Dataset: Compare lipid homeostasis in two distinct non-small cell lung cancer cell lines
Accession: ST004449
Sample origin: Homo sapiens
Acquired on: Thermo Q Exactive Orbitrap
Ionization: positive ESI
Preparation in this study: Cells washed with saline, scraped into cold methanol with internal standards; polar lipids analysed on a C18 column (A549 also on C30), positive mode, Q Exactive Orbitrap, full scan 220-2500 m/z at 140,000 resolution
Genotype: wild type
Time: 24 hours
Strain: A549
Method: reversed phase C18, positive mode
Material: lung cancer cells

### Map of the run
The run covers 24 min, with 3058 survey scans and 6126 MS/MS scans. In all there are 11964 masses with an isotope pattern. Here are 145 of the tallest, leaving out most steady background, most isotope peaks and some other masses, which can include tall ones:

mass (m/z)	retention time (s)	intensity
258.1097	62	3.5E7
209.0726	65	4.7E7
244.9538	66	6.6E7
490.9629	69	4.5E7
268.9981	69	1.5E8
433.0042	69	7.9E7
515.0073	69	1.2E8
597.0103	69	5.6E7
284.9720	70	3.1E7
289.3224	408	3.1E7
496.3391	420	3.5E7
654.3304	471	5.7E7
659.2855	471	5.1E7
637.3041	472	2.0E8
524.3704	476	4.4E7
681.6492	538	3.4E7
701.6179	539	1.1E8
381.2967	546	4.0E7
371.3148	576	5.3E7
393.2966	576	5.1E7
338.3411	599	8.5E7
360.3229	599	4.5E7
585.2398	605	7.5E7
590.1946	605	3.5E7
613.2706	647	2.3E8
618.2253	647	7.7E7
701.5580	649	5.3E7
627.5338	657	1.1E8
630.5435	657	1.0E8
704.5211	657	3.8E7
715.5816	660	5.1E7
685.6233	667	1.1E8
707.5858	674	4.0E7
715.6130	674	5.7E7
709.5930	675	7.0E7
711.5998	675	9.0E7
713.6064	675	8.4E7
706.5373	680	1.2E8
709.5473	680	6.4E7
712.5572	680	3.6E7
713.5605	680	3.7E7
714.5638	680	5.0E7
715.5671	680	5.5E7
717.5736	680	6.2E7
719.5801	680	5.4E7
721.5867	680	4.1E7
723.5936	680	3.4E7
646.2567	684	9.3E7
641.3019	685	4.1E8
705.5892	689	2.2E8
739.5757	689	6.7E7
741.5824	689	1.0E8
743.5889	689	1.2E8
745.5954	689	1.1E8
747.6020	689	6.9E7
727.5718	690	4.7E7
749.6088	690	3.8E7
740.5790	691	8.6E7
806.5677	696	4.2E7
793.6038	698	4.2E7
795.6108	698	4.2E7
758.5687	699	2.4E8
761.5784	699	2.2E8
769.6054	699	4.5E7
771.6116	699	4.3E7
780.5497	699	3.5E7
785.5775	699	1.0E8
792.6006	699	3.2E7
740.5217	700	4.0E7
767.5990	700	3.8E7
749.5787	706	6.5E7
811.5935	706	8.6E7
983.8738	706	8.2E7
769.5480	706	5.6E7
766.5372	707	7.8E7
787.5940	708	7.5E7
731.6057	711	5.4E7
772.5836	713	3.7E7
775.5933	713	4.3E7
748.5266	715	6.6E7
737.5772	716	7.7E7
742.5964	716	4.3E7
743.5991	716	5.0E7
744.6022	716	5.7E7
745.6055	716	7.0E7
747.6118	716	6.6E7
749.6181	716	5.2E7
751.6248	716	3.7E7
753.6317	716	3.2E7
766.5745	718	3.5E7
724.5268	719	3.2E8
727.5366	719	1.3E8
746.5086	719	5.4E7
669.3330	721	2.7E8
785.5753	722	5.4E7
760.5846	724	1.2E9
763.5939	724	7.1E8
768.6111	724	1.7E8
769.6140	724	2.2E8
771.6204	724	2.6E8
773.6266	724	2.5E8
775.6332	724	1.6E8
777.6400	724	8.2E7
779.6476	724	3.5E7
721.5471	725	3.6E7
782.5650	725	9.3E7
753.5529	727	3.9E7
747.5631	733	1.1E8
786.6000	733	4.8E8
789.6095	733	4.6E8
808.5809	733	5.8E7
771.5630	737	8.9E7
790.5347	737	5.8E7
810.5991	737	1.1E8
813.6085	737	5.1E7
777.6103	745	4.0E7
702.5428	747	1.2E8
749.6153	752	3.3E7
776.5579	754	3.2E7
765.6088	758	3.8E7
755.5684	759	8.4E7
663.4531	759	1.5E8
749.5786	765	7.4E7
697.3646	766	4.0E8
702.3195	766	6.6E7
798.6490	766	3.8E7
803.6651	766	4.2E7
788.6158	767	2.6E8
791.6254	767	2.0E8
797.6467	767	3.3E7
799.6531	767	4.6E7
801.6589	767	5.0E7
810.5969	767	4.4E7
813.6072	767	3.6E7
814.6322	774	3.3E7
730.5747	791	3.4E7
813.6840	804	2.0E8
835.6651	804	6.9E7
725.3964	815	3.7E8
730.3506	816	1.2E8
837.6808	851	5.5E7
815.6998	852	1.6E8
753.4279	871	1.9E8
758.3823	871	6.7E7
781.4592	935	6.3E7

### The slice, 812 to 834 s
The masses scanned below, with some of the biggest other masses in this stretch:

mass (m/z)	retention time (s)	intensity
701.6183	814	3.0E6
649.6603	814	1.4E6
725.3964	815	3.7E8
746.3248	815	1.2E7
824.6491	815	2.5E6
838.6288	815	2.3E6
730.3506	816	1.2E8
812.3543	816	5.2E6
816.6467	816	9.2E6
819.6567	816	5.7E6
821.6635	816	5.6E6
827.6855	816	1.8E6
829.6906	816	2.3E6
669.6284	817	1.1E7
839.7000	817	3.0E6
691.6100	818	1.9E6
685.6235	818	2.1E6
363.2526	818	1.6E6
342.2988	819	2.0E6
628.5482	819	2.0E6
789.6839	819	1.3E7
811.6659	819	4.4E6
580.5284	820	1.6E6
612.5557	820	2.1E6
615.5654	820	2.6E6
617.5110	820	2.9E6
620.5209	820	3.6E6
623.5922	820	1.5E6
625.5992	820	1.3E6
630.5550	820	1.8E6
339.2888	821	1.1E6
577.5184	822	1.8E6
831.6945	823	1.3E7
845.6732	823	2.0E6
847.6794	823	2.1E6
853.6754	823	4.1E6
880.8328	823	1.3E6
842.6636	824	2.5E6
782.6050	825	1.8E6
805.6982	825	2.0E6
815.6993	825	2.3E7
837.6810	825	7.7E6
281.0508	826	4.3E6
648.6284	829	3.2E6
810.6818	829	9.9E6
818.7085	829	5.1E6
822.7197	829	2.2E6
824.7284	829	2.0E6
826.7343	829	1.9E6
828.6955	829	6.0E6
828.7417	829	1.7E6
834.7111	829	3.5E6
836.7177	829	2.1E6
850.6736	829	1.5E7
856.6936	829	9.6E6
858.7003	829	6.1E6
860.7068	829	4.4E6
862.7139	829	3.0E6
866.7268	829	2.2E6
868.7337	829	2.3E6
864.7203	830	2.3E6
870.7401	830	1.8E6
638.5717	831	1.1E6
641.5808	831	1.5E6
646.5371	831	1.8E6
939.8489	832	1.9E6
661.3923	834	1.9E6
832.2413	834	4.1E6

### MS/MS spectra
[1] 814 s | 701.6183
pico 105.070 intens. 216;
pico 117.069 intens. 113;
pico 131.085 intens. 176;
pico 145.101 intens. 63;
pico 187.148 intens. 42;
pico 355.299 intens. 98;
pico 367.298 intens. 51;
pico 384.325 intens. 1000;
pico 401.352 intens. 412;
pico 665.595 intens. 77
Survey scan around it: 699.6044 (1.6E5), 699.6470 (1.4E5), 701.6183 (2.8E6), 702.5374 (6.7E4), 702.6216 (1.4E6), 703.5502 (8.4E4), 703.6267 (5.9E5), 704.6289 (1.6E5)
Best ion formula, uncertain: C44H81N2O4+. Confidence 0.67. Class: Fatty Acyls.
Fragment ions:
  m/z 105.070 C8H9+
  m/z 117.069 C9H9+
  m/z 131.085 C10H11+
  m/z 145.101 C11H13+
  m/z 187.148 C14H19+
  m/z 355.299 C25H39O+
  m/z 367.298 C26H39O+
  m/z 384.325 C26H42NO+
  m/z 401.352 C26H45N2O+
  m/z 665.595 C44H77N2O2+ loss of 2 H2O
Ranked candidates for C44H80N2O4 [M+H]+:
  CCCCCCC(O)CCCCCCCCCCC(=O)NCc1cccc(CNC(=O)CCCCCCCCCCC(O)CCCCCC)c1 0.47
  other 0.53

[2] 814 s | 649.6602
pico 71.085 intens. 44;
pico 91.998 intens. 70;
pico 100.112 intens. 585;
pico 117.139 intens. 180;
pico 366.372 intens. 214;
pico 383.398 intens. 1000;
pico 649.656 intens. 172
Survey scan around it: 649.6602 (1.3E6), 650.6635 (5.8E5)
[M+H]+ of C42H84N2O2; a weak lead is N-[6-(octadecanoylamino)hexyl]octadecanamide, CCCCCCCCCCCCCCCCCC(=O)NCCCCCCNC(=O)CCCCCCCCCCCCCCCCC or something close to it. Confidence 0.62. Class: Fatty Acyls.
Fragment ions:
  m/z 71.085 C5H11+
  m/z 100.112 C6H14N+
  m/z 117.139 C6H17N2+
  m/z 366.372 C24H48NO+
  m/z 383.398 C24H51N2O+
  m/z 649.656 C42H85N2O2+ (precursor)

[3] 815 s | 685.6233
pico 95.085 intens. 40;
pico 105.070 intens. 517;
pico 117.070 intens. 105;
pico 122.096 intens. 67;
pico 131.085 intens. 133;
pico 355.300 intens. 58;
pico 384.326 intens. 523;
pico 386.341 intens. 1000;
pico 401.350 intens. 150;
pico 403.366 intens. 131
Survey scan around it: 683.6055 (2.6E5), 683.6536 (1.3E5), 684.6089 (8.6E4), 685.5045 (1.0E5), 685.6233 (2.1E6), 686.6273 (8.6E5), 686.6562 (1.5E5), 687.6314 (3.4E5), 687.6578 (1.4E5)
Best ion formula, uncertain: C44H81N2O3+. Confidence 0.67.
Fragment ions:
  m/z 95.085 C7H11+
  m/z 105.070 C8H9+
  m/z 117.070 C9H9+
  m/z 122.096 C8H12N+
  m/z 131.085 C10H11+
  m/z 355.300 C25H39O+
  m/z 384.326 C26H42NO+
  m/z 386.341 C26H44NO+
  m/z 401.350 C26H45N2O+
  m/z 403.366 C26H47N2O+
Ranked candidates for C44H80N2O3 [M+H]+:
  CCCCCCCCCCCCCCCCCC(=O)NCc1cccc(CNC(=O)CCCCCCCCCCC(O)CCCCCC)c1 0.15
  CCCCCCCCCCCCCCCCCC(=O)NCc1ccc(CNC(=O)CCCCCCCCCCC(O)CCCCCC)cc1 (in silico) 0.04
  other 0.81

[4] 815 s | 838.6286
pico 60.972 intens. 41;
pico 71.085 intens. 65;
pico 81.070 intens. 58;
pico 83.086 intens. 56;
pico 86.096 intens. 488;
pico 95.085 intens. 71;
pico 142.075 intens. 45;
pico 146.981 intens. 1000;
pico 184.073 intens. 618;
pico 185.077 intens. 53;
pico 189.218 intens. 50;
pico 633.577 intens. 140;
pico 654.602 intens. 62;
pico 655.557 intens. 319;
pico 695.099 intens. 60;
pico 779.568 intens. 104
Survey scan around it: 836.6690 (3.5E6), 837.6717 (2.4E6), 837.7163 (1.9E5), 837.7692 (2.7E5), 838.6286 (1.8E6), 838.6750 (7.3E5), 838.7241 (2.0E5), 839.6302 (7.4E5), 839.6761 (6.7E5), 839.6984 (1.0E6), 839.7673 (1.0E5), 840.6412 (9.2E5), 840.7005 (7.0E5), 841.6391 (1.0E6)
Lipid PC 38:1 (C46H90NO8P, [M+Na]+); chains and positions are not fixed. Another ion of the same compound would help confirm this. Confidence 0.93.
Fragment ions:
  m/z 71.085 C5H11+
  m/z 81.070 C6H9+
  m/z 83.086 C6H11+
  m/z 86.096 C5H12N+
  m/z 95.085 C7H11+
  m/z 146.981 C2H5NaO4P+
  m/z 633.577 C39H78NaO4+
  m/z 654.602 C40H80NO5+

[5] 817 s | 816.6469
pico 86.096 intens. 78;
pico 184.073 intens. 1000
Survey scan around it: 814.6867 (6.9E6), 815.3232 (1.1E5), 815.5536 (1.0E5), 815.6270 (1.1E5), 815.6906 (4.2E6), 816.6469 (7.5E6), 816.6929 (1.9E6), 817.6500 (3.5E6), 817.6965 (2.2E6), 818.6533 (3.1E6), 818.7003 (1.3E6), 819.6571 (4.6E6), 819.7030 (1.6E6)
Elutes with scan 4, and the two masses fit one molecule, C46H90NO8P, as [M+Na]+ there and [M+H]+ here. [M+H]+ of PC 38:1, C46H90NO8P (rule-based lipid annotation). Sum composition; the individual chains are not resolved.
Fragment ions:
  m/z 86.096 C5H12N+
  m/z 184.073 C5H15NO4P+

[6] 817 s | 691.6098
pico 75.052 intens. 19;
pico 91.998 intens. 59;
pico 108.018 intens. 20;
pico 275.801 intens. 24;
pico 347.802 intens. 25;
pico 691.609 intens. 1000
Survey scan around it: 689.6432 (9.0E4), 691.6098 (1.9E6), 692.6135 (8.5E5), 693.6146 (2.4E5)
[M+Na]+ of C44H80N2O2; a weak lead is CCCCCCCCCCCCCCCCCC(=O)NCc1cccc(CNC(=O)CCCCCCCCCCCCCCCCC)c1 or something close to it. Another ion of the same compound would help confirm this. Confidence 0.56.

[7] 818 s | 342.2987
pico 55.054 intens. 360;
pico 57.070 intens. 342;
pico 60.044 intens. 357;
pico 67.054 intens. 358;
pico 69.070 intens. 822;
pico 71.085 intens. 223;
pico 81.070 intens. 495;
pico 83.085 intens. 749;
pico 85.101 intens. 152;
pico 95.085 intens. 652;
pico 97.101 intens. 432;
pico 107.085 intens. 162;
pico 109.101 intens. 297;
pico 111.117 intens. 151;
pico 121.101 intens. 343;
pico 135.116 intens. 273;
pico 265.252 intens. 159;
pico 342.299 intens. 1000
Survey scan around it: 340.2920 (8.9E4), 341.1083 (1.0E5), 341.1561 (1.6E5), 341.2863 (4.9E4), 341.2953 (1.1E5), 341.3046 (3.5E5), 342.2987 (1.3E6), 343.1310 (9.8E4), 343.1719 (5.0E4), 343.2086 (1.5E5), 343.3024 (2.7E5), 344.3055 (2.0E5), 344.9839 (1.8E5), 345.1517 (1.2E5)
Best ion formula, uncertain: C20H40NO3+. Confidence 0.67.
Fragment ions:
  m/z 55.054 C4H7+
  m/z 57.070 C4H9+
  m/z 60.044 C2H6NO+
  m/z 67.054 C5H7+
  m/z 69.070 C5H9+
  m/z 71.085 C5H11+
  m/z 81.070 C6H9+
  m/z 83.085 C6H11+
  m/z 85.101 C6H13+
  m/z 95.085 C7H11+
  m/z 97.101 C7H13+
  m/z 107.085 C8H11+
  m/z 109.101 C8H13+
  m/z 111.117 C8H15+
  m/z 121.101 C9H13+
  m/z 135.116 C10H15+
  m/z 265.252 C18H33O+ loss of C2H7NO2
  m/z 342.299 C20H40NO3+ (precursor)

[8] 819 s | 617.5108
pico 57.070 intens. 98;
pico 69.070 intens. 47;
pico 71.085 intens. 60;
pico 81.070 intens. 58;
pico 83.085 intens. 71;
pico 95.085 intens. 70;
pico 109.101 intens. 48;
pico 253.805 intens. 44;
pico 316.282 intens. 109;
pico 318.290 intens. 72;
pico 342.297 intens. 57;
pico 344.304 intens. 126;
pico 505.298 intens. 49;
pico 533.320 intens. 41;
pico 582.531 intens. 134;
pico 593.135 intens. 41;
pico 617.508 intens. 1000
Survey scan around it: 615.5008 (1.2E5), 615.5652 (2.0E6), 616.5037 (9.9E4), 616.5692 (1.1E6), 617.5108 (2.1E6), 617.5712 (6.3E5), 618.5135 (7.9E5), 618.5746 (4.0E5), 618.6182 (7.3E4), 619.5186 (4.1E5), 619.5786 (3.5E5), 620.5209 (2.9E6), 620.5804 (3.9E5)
Composition C37H70NaO5+; not identified further. Confidence 0.98. Class: Glycerolipids. Another ion of the same compound would help confirm this.
Fragment ions:
  m/z 57.070 C4H9+
  m/z 69.070 C5H9+
  m/z 71.085 C5H11+
  m/z 81.070 C6H9+
  m/z 83.085 C6H11+
  m/z 95.085 C7H11+
  m/z 109.101 C8H13+
  m/z 318.290 C22H38O+•
  m/z 617.508 C37H70NaO5+ (precursor)

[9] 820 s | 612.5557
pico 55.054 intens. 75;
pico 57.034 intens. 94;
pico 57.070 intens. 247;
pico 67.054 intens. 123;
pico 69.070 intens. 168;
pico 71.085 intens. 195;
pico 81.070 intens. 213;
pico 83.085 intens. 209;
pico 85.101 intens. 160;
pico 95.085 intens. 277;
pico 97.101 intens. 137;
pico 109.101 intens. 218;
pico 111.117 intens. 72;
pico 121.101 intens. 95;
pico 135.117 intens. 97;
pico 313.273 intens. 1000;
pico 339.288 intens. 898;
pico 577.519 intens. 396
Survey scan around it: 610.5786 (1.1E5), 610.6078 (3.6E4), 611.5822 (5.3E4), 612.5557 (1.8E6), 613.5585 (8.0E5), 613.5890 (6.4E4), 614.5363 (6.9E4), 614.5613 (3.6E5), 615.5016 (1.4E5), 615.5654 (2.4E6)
Lipid: DG 16:0_18:1 (C37H70O5, [M+NH4]+). Chain lengths come from the fragments; sn-positions and double-bond positions are open.
Fragment ions:
  m/z 55.054 C4H7+
  m/z 57.034 C3H5O+
  m/z 57.070 C4H9+
  m/z 67.054 C5H7+
  m/z 69.070 C5H9+
  m/z 71.085 C5H11+
  m/z 81.070 C6H9+
  m/z 83.085 C6H11+
  m/z 85.101 C6H13+
  m/z 95.085 C7H11+
  m/z 97.101 C7H13+
  m/z 109.101 C8H13+
  m/z 111.117 C8H15+
  m/z 121.101 C9H13+
  m/z 135.117 C10H15+
  m/z 313.273 C19H37O3+
  m/z 339.288 C21H39O3+
  m/z 577.519 C37H69O4+ loss of H2O + NH3

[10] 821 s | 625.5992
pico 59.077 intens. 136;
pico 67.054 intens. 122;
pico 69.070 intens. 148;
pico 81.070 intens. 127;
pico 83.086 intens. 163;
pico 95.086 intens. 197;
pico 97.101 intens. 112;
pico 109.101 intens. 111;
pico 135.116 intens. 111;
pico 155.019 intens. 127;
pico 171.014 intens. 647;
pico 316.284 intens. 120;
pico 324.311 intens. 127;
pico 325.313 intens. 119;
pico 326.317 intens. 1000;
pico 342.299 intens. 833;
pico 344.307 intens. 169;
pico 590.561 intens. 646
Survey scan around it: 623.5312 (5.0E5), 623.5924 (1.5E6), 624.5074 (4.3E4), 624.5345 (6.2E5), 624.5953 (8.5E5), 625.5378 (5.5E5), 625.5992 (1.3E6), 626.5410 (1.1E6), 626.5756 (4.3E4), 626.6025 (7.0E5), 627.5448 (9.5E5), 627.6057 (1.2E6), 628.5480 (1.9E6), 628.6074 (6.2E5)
Neutral losses: H2O + NH3 to 590.561. By mass alone: 135.116 C10H15+, 109.101 C8H13+, 97.101 C7H13+, 95.086 C7H11+, 83.086 C6H11+, 81.070 C6H9+, 69.070 C5H9+, 67.054 C5H7+.

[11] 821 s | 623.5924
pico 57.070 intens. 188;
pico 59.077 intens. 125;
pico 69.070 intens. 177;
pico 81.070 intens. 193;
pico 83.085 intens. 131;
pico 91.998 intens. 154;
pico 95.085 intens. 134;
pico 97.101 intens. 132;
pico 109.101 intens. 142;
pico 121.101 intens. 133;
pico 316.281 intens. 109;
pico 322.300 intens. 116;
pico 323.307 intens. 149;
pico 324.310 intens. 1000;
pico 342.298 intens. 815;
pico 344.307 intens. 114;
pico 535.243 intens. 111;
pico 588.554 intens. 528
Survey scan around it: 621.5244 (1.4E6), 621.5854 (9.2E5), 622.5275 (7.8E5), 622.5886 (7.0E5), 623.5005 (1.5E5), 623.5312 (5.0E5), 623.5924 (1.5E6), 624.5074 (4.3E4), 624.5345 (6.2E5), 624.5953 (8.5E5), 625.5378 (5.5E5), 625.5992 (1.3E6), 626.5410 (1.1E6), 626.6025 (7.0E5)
Neutral losses: H2O + NH3 to 588.554. By mass alone: 121.101 C9H13+, 109.101 C8H13+, 97.101 C7H13+, 95.085 C7H11+, 83.085 C6H11+, 81.070 C6H9+, 69.070 C5H9+, 57.070 C4H9+.

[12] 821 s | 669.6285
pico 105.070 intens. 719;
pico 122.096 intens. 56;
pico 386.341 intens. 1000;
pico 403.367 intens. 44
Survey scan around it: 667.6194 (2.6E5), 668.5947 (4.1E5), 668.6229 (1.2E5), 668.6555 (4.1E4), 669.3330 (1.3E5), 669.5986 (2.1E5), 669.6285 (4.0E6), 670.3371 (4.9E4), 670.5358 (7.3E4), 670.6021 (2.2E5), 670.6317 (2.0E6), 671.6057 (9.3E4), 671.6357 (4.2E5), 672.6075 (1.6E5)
Comes out with scan 6, and together they fit one molecule, C44H80N2O2, as [M+Na]+ there and [M+H]+ here. [M+H]+ of C44H80N2O2; a weak lead is CCCCCCCCCCCCCCCCCC(=O)NCc1cccc(CNC(=O)CCCCCCCCCCCCCCCCC)c1 or something close to it. Confidence 0.62.
Fragment ions:
  m/z 105.070 C8H9+
  m/z 122.096 C8H12N+
  m/z 386.341 C26H44NO+
  m/z 403.367 C26H47N2O+

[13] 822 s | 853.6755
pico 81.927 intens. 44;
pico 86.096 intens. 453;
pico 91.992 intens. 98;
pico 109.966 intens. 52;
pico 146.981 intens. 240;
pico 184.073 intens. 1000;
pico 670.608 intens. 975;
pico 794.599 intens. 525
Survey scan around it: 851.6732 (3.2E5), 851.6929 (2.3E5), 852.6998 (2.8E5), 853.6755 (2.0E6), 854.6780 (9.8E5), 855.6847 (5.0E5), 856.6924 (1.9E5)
Best ion formula, uncertain: C47H95N2NaO7P+. The call may need more than this one scan. Confidence 0.76.
Fragment ions:
  m/z 86.096 C5H12N+
  m/z 146.981 C2H5NaO4P+
  m/z 670.608 C42H81NNaO3+
  m/z 794.599 C44H86NNaO7P+ loss of C3H9N

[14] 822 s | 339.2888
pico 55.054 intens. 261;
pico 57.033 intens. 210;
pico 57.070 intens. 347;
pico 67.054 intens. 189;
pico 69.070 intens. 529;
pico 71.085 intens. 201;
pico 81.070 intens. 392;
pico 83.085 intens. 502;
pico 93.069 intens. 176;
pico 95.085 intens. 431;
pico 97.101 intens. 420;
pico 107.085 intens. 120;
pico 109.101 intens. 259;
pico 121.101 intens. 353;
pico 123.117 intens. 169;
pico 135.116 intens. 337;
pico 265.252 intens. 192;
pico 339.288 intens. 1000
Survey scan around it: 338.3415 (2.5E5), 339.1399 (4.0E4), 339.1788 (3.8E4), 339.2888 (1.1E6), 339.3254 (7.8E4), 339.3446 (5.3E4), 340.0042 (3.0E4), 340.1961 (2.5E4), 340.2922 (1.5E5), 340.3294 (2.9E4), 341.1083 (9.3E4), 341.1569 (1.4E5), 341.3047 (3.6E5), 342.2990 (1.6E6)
Composition C21H39O3+; not identified further. Confidence 1.00.
Fragment ions:
  m/z 55.054 C4H7+
  m/z 57.033 C3H5O+
  m/z 57.070 C4H9+
  m/z 67.054 C5H7+
  m/z 69.070 C5H9+
  m/z 71.085 C5H11+
  m/z 81.070 C6H9+
  m/z 83.085 C6H11+
  m/z 93.069 C7H9+
  m/z 95.085 C7H11+
  m/z 97.101 C7H13+
  m/z 107.085 C8H11+
  m/z 109.101 C8H13+
  m/z 121.101 C9H13+
  m/z 123.117 C9H15+
  m/z 135.116 C10H15+
  m/z 265.252 C18H33O+ loss of C3H6O2
  m/z 339.288 C21H39O3+ (precursor)

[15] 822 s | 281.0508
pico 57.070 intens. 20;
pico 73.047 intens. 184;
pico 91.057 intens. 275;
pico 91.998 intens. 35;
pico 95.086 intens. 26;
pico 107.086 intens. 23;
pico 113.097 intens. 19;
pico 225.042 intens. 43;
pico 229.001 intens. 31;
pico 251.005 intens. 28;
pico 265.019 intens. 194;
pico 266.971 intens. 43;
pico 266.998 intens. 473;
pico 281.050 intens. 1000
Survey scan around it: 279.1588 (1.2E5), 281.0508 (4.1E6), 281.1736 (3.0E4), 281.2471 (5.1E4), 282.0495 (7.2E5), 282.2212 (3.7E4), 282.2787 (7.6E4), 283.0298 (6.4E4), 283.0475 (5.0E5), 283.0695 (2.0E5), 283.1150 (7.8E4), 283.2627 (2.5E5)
Likely siloxane background ion. Confidence 0.95.

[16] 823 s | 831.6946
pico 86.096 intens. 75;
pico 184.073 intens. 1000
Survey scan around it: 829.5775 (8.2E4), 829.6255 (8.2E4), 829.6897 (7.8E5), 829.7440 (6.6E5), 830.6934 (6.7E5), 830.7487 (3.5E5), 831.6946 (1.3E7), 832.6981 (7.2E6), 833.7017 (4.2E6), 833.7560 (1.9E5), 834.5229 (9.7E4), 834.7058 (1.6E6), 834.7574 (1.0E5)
Composition C47H96N2O7P+; not identified further. Another ion of the same compound would help confirm this. Confidence 0.91.
Fragment ions:
  m/z 86.096 C5H12N+
  m/z 184.073 C5H15NO4P+

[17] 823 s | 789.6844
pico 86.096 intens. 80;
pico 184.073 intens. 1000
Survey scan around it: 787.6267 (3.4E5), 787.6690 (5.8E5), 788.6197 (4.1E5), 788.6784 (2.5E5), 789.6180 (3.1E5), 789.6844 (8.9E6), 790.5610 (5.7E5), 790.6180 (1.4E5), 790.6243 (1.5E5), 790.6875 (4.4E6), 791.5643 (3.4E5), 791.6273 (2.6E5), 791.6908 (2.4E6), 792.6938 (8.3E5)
Level 3: SM 40:0;O2 | C45H93N2O6P | [M+H]+.
Fragment ions:
  m/z 86.096 C5H12N+
  m/z 184.073 C5H15NO4P+

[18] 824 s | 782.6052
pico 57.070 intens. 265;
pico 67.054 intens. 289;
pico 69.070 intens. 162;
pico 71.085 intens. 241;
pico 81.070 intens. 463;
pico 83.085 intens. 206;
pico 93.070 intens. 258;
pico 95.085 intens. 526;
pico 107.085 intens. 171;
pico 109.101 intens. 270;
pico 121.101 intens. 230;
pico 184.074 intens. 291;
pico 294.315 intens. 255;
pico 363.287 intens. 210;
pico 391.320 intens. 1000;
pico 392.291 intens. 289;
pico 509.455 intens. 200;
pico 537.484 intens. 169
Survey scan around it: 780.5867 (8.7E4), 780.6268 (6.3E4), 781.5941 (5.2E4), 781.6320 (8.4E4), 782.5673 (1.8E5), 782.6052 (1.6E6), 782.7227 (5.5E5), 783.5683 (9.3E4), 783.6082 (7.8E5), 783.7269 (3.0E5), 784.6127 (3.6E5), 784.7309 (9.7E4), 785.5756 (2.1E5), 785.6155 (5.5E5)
Composition C45H85NO7P+; not identified further. Confidence 1.00. Class: Glycerophospholipids.
Fragment ions:
  m/z 57.070 C4H9+
  m/z 67.054 C5H7+
  m/z 69.070 C5H9+
  m/z 71.085 C5H11+
  m/z 81.070 C6H9+
  m/z 83.085 C6H11+
  m/z 93.070 C7H9+
  m/z 95.085 C7H11+
  m/z 107.085 C8H11+
  m/z 109.101 C8H13+
  m/z 121.101 C9H13+
  m/z 184.074 C5H15NO4P+
  m/z 294.315 C20H40N+
  m/z 391.320 C25H43O3+
  m/z 392.291 C20H43NO4P+
  m/z 509.455 C32H61O4+

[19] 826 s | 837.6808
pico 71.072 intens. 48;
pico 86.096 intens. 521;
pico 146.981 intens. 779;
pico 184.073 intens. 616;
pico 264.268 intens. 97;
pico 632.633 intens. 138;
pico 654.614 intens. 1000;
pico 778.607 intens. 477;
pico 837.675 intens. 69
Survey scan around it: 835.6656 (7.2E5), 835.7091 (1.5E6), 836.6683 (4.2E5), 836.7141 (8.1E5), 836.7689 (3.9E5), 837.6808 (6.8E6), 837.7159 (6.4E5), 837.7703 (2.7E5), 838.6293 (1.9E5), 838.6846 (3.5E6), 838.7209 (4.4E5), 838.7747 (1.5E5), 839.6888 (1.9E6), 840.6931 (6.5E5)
Likely the lipid SM 42:1;O2 (C47H95N2O6P, [M+Na]+). Confidence 0.78.
Fragment ions:
  m/z 86.096 C5H12N+
  m/z 146.981 C2H5NaO4P+
  m/z 264.268 C18H34N+
  m/z 654.614 C42H81NNaO2+
  m/z 778.607 C44H86NNaO6P+ loss of C3H9N
  m/z 837.675 C47H95N2NaO6P+ (precursor)

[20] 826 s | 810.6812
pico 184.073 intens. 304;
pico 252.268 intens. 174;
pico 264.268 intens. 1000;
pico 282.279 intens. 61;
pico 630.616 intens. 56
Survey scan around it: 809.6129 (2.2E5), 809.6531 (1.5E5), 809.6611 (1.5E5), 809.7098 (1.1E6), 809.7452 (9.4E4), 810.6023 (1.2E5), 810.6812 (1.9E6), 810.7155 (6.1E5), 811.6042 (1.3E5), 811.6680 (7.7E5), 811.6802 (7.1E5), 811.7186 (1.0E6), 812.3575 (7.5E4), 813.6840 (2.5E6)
hexosylceramide; HexCer 18:1;O2/24:1; C48H91NO8; [M+H]+.
Fragment ions:
  m/z 252.268 C17H34N+
  m/z 264.268 C18H34N+
  m/z 282.279 C18H36NO+
  m/z 630.616 C42H80NO2+

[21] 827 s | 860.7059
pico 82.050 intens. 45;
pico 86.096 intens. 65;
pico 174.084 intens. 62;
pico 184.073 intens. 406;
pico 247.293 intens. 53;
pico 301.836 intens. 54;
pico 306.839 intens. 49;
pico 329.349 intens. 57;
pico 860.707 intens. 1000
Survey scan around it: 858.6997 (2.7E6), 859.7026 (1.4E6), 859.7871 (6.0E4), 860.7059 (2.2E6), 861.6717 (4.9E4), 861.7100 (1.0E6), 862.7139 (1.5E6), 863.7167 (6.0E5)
Level 3: PC 41:0 | C49H98NO8P | [M+H]+. Only the total of carbons and double bonds is known.
Fragment ions:
  m/z 86.096 C5H12N+
  m/z 184.073 C5H15NO4P+
  m/z 860.707 C49H99NO8P+ (precursor)

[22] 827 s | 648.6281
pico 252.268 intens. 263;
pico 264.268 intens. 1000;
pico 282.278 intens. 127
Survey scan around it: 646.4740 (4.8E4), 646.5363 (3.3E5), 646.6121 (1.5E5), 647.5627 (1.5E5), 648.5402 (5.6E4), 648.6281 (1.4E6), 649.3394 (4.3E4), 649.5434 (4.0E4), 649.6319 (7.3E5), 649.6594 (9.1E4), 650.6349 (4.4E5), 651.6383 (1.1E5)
Cer 18:1;O2/24:1, C42H81NO3, [M+H]+; ceramide by its class-specific fragments. Double-bond positions are not determined.
Fragment ions:
  m/z 252.268 C17H34N+
  m/z 264.268 C18H34N+
  m/z 282.278 C18H36NO+

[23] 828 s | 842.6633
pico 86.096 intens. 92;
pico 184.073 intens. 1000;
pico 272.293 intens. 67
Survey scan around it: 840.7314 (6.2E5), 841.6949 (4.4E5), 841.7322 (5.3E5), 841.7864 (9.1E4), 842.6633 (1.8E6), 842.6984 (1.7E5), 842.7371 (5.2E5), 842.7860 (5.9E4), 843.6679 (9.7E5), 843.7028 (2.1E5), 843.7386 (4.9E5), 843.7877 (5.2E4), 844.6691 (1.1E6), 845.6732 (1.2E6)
Likely formula C48H92NO8P ([M+H]+, ion C48H93NO8P+). Confidence 0.95. Class: Glycerophospholipids.
Fragment ions:
  m/z 86.096 C5H12N+
  m/z 184.073 C5H15NO4P+
  m/z 272.293 C17H38NO+

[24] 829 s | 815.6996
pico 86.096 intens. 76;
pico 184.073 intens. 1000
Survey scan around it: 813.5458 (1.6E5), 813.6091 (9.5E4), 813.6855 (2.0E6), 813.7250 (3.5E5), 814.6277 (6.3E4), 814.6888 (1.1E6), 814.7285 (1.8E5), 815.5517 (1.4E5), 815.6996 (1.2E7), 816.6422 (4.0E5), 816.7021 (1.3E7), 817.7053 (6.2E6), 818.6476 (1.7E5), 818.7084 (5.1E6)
Appears at about the same time as scan 19, and the two masses fit one molecule, C47H95N2O6P, as [M+Na]+ there and [M+H]+ here. Lipid: SM 42:1;O2 (C47H95N2O6P, [M+H]+). Sum composition; the individual chains are not resolved.
Fragment ions:
  m/z 86.096 C5H12N+
  m/z 184.073 C5H15NO4P+

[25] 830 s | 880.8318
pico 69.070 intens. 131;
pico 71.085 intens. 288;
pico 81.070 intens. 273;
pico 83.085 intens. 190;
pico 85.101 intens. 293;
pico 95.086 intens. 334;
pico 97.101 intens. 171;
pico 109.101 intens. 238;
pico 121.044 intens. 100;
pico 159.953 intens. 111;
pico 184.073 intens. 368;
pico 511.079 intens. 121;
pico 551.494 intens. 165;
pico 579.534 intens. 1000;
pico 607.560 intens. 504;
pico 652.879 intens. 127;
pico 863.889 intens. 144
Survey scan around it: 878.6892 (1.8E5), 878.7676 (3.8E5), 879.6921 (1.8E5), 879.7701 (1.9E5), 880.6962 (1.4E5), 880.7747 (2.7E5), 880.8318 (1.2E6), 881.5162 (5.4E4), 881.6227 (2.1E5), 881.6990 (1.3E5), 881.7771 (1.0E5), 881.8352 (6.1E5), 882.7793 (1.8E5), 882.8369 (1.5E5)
By mass alone: 109.101 C8H13+, 97.101 C7H13+, 95.086 C7H11+, 85.101 C6H13+, 83.085 C6H11+, 81.070 C6H9+, 71.085 C5H11+, 69.070 C5H9+.

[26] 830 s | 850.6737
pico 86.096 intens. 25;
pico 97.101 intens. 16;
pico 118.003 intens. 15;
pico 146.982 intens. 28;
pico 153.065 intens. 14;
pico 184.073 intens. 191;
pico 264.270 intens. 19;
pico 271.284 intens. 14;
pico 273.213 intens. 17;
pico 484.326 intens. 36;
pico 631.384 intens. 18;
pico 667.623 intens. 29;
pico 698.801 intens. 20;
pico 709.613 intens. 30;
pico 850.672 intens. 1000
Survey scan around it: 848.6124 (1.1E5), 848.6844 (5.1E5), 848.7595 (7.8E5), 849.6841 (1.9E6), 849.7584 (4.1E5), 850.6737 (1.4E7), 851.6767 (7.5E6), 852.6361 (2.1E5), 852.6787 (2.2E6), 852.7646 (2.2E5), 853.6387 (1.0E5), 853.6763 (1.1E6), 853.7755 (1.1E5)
By mass alone: 97.101 C7H13+, 86.096 C5H12N+.

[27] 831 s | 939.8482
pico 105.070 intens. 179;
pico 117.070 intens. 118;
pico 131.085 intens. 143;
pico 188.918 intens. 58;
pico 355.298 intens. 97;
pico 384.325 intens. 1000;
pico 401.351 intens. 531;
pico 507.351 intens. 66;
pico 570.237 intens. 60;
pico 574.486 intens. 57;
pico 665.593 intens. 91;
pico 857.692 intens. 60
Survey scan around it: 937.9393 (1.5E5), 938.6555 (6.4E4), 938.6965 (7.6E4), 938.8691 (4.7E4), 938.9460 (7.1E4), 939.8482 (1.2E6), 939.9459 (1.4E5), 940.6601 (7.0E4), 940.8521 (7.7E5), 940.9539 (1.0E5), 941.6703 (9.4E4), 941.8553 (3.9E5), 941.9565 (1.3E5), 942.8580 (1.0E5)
By mass alone: 131.085 C10H11+, 117.070 C9H9+, 105.070 C8H9+.

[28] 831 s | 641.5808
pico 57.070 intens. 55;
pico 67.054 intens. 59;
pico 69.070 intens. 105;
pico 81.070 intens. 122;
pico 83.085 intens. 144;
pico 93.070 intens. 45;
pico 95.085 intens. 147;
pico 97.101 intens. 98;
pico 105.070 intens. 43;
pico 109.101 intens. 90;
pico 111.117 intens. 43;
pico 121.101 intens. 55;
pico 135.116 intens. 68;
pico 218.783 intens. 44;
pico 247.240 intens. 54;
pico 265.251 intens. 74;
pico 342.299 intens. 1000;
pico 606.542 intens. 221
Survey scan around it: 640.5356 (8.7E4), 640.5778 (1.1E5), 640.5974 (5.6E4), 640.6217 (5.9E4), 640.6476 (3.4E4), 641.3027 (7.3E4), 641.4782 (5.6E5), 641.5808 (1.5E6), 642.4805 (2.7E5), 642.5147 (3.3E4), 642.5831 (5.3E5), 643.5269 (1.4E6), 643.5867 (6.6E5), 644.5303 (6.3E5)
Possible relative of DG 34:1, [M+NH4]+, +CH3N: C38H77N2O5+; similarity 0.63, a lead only. Ranked ion formulas (unconfirmed): C38H77N2O5+, score 0.18. Neutral losses: H2O + NH3 to 606.542. By mass alone: 135.116 C10H15+, 121.101 C9H13+, 109.101 C8H13+, 97.101 C7H13+, 95.085 C7H11+, 83.085 C6H11+, 81.070 C6H9+, 69.070 C5H9+, 67.054 C5H7+, 57.070 C4H9+.

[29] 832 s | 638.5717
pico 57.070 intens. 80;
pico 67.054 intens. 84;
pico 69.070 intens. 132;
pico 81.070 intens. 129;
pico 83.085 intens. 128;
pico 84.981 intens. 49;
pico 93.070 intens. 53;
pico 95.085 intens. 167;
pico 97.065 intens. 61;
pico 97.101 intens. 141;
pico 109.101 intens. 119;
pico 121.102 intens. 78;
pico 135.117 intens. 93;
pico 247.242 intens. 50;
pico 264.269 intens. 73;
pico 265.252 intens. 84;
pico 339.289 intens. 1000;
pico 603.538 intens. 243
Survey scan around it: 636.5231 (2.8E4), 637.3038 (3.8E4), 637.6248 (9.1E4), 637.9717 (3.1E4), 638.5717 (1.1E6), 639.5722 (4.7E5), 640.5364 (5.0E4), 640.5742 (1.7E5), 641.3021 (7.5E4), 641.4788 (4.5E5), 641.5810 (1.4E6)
Level 3: DG 18:1_18:1 | C39H72O5 | [M+NH4]+.
Fragment ions:
  m/z 57.070 C4H9+
  m/z 67.054 C5H7+
  m/z 69.070 C5H9+
  m/z 81.070 C6H9+
  m/z 83.085 C6H11+
  m/z 93.070 C7H9+
  m/z 95.085 C7H11+
  m/z 97.065 C6H9O+
  m/z 97.101 C7H13+
  m/z 109.101 C8H13+
  m/z 121.102 C9H13+
  m/z 135.117 C10H15+
  m/z 247.242 C18H31+
  m/z 264.269 C18H34N+
  m/z 265.252 C18H33O+
  m/z 339.289 C21H39O3+

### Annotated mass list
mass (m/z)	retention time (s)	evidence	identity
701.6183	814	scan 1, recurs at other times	tentatively C44H81N2O4+ (perhaps background, or a peak's tail)
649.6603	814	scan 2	tentatively N-[6-(octadecanoylamino)hexyl]octadecanamide or an isomer, C42H84N2O2 [M+H]+, usually a lab contaminant
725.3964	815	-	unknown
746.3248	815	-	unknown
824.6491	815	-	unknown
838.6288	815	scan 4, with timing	probably [M+Na]+ of the molecule that gives 816.6467 (PC 38:1)
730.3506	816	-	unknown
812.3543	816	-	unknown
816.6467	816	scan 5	PC 38:1, C46H90NO8P [M+H]+
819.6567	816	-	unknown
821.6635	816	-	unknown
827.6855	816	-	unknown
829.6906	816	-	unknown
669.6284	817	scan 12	tentatively CCCCCCCCCCCCCCCCCC(=O)NCc1cccc(CNC(=O)CCCCCCCCCCCCCCCCC)c1 or an isomer, C44H80N2O2 [M+H]+, usually a lab contaminant
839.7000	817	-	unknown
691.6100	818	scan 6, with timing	probably [M+Na]+ of the molecule that gives 669.6284 (C44H80N2O2), usually a lab contaminant
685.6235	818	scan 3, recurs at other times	tentatively C44H81N2O3+ (perhaps background, or a peak's tail)
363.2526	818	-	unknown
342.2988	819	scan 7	tentatively C20H40NO3+
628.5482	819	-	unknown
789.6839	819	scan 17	SM 40:0;O2, C45H93N2O6P [M+H]+
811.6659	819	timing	probably [M+Na]+ of the molecule that gives 789.6839 (SM 40:0;O2)
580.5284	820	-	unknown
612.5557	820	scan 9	DG 16:0_18:1, C37H70O5 [M+NH4]+
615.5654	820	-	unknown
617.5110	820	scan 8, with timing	probably [M+Na]+ of the molecule that gives 612.5557 (DG 16:0_18:1)
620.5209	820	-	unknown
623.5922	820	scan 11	unknown
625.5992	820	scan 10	unknown
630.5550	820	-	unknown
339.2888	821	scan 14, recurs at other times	C21H39O3+ (perhaps background, or a peak's tail)
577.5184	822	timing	probably [M+H-H2O]+ of the molecule that gives 612.5557 (DG 16:0_18:1)
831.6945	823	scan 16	probably C47H96N2O7P+
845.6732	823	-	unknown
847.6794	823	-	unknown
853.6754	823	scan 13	tentatively C47H95N2NaO7P+
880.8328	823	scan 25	unknown
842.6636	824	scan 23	probably C48H92NO8P [M+H]+
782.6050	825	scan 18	C45H85NO7P+
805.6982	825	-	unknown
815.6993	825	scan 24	SM 42:1;O2, C47H95N2O6P [M+H]+
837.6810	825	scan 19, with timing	probably [M+Na]+ of the molecule that gives 815.6993 (SM 42:1;O2)
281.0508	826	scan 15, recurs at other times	probably a siloxane background ion (perhaps background, or a peak's tail)
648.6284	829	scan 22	Cer 18:1;O2/24:1, C42H81NO3 [M+H]+
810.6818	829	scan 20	HexCer 18:1;O2/24:1, C48H91NO8 [M+H]+
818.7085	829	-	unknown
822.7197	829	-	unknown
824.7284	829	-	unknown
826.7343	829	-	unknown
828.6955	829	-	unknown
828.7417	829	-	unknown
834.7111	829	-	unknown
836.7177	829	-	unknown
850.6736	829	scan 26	unknown
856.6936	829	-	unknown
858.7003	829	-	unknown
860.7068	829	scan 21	PC 41:0, C49H98NO8P [M+H]+
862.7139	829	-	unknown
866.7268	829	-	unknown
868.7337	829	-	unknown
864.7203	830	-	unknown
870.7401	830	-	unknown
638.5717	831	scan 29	DG 18:1_18:1, C39H72O5 [M+NH4]+
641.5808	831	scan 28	unknown
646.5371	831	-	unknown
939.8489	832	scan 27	unknown
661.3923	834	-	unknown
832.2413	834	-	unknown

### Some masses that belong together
- At 816 s, 2 masses probably come from one molecule, PC 38:1 (C46H90NO8P): 816.6467 [M+H]+ and 838.6288 [M+Na]+.
- At 817 s, 2 masses probably come from one molecule, tentatively CCCCCCCCCCCCCCCCCC(=O)NCc1cccc(CNC(=O)CCCCCCCCCCCCCCCCC)c1 or an isomer (C44H80N2O2), usually a lab contaminant: 669.6284 [M+H]+ and 691.6100 [M+Na]+.
- At 819 s, 2 masses probably come from one molecule, SM 40:0;O2 (C45H93N2O6P): 789.6839 [M+H]+ and 811.6659 [M+Na]+.
- At 820 s, 3 masses probably come from one molecule, DG 16:0_18:1 (C37H70O5): 612.5557 [M+NH4]+, 617.5110 [M+Na]+ and 577.5184 [M+H-H2O]+.
- At 825 s, 2 masses probably come from one molecule, SM 42:1;O2 (C47H95N2O6P): 815.6993 [M+H]+ and 837.6810 [M+Na]+.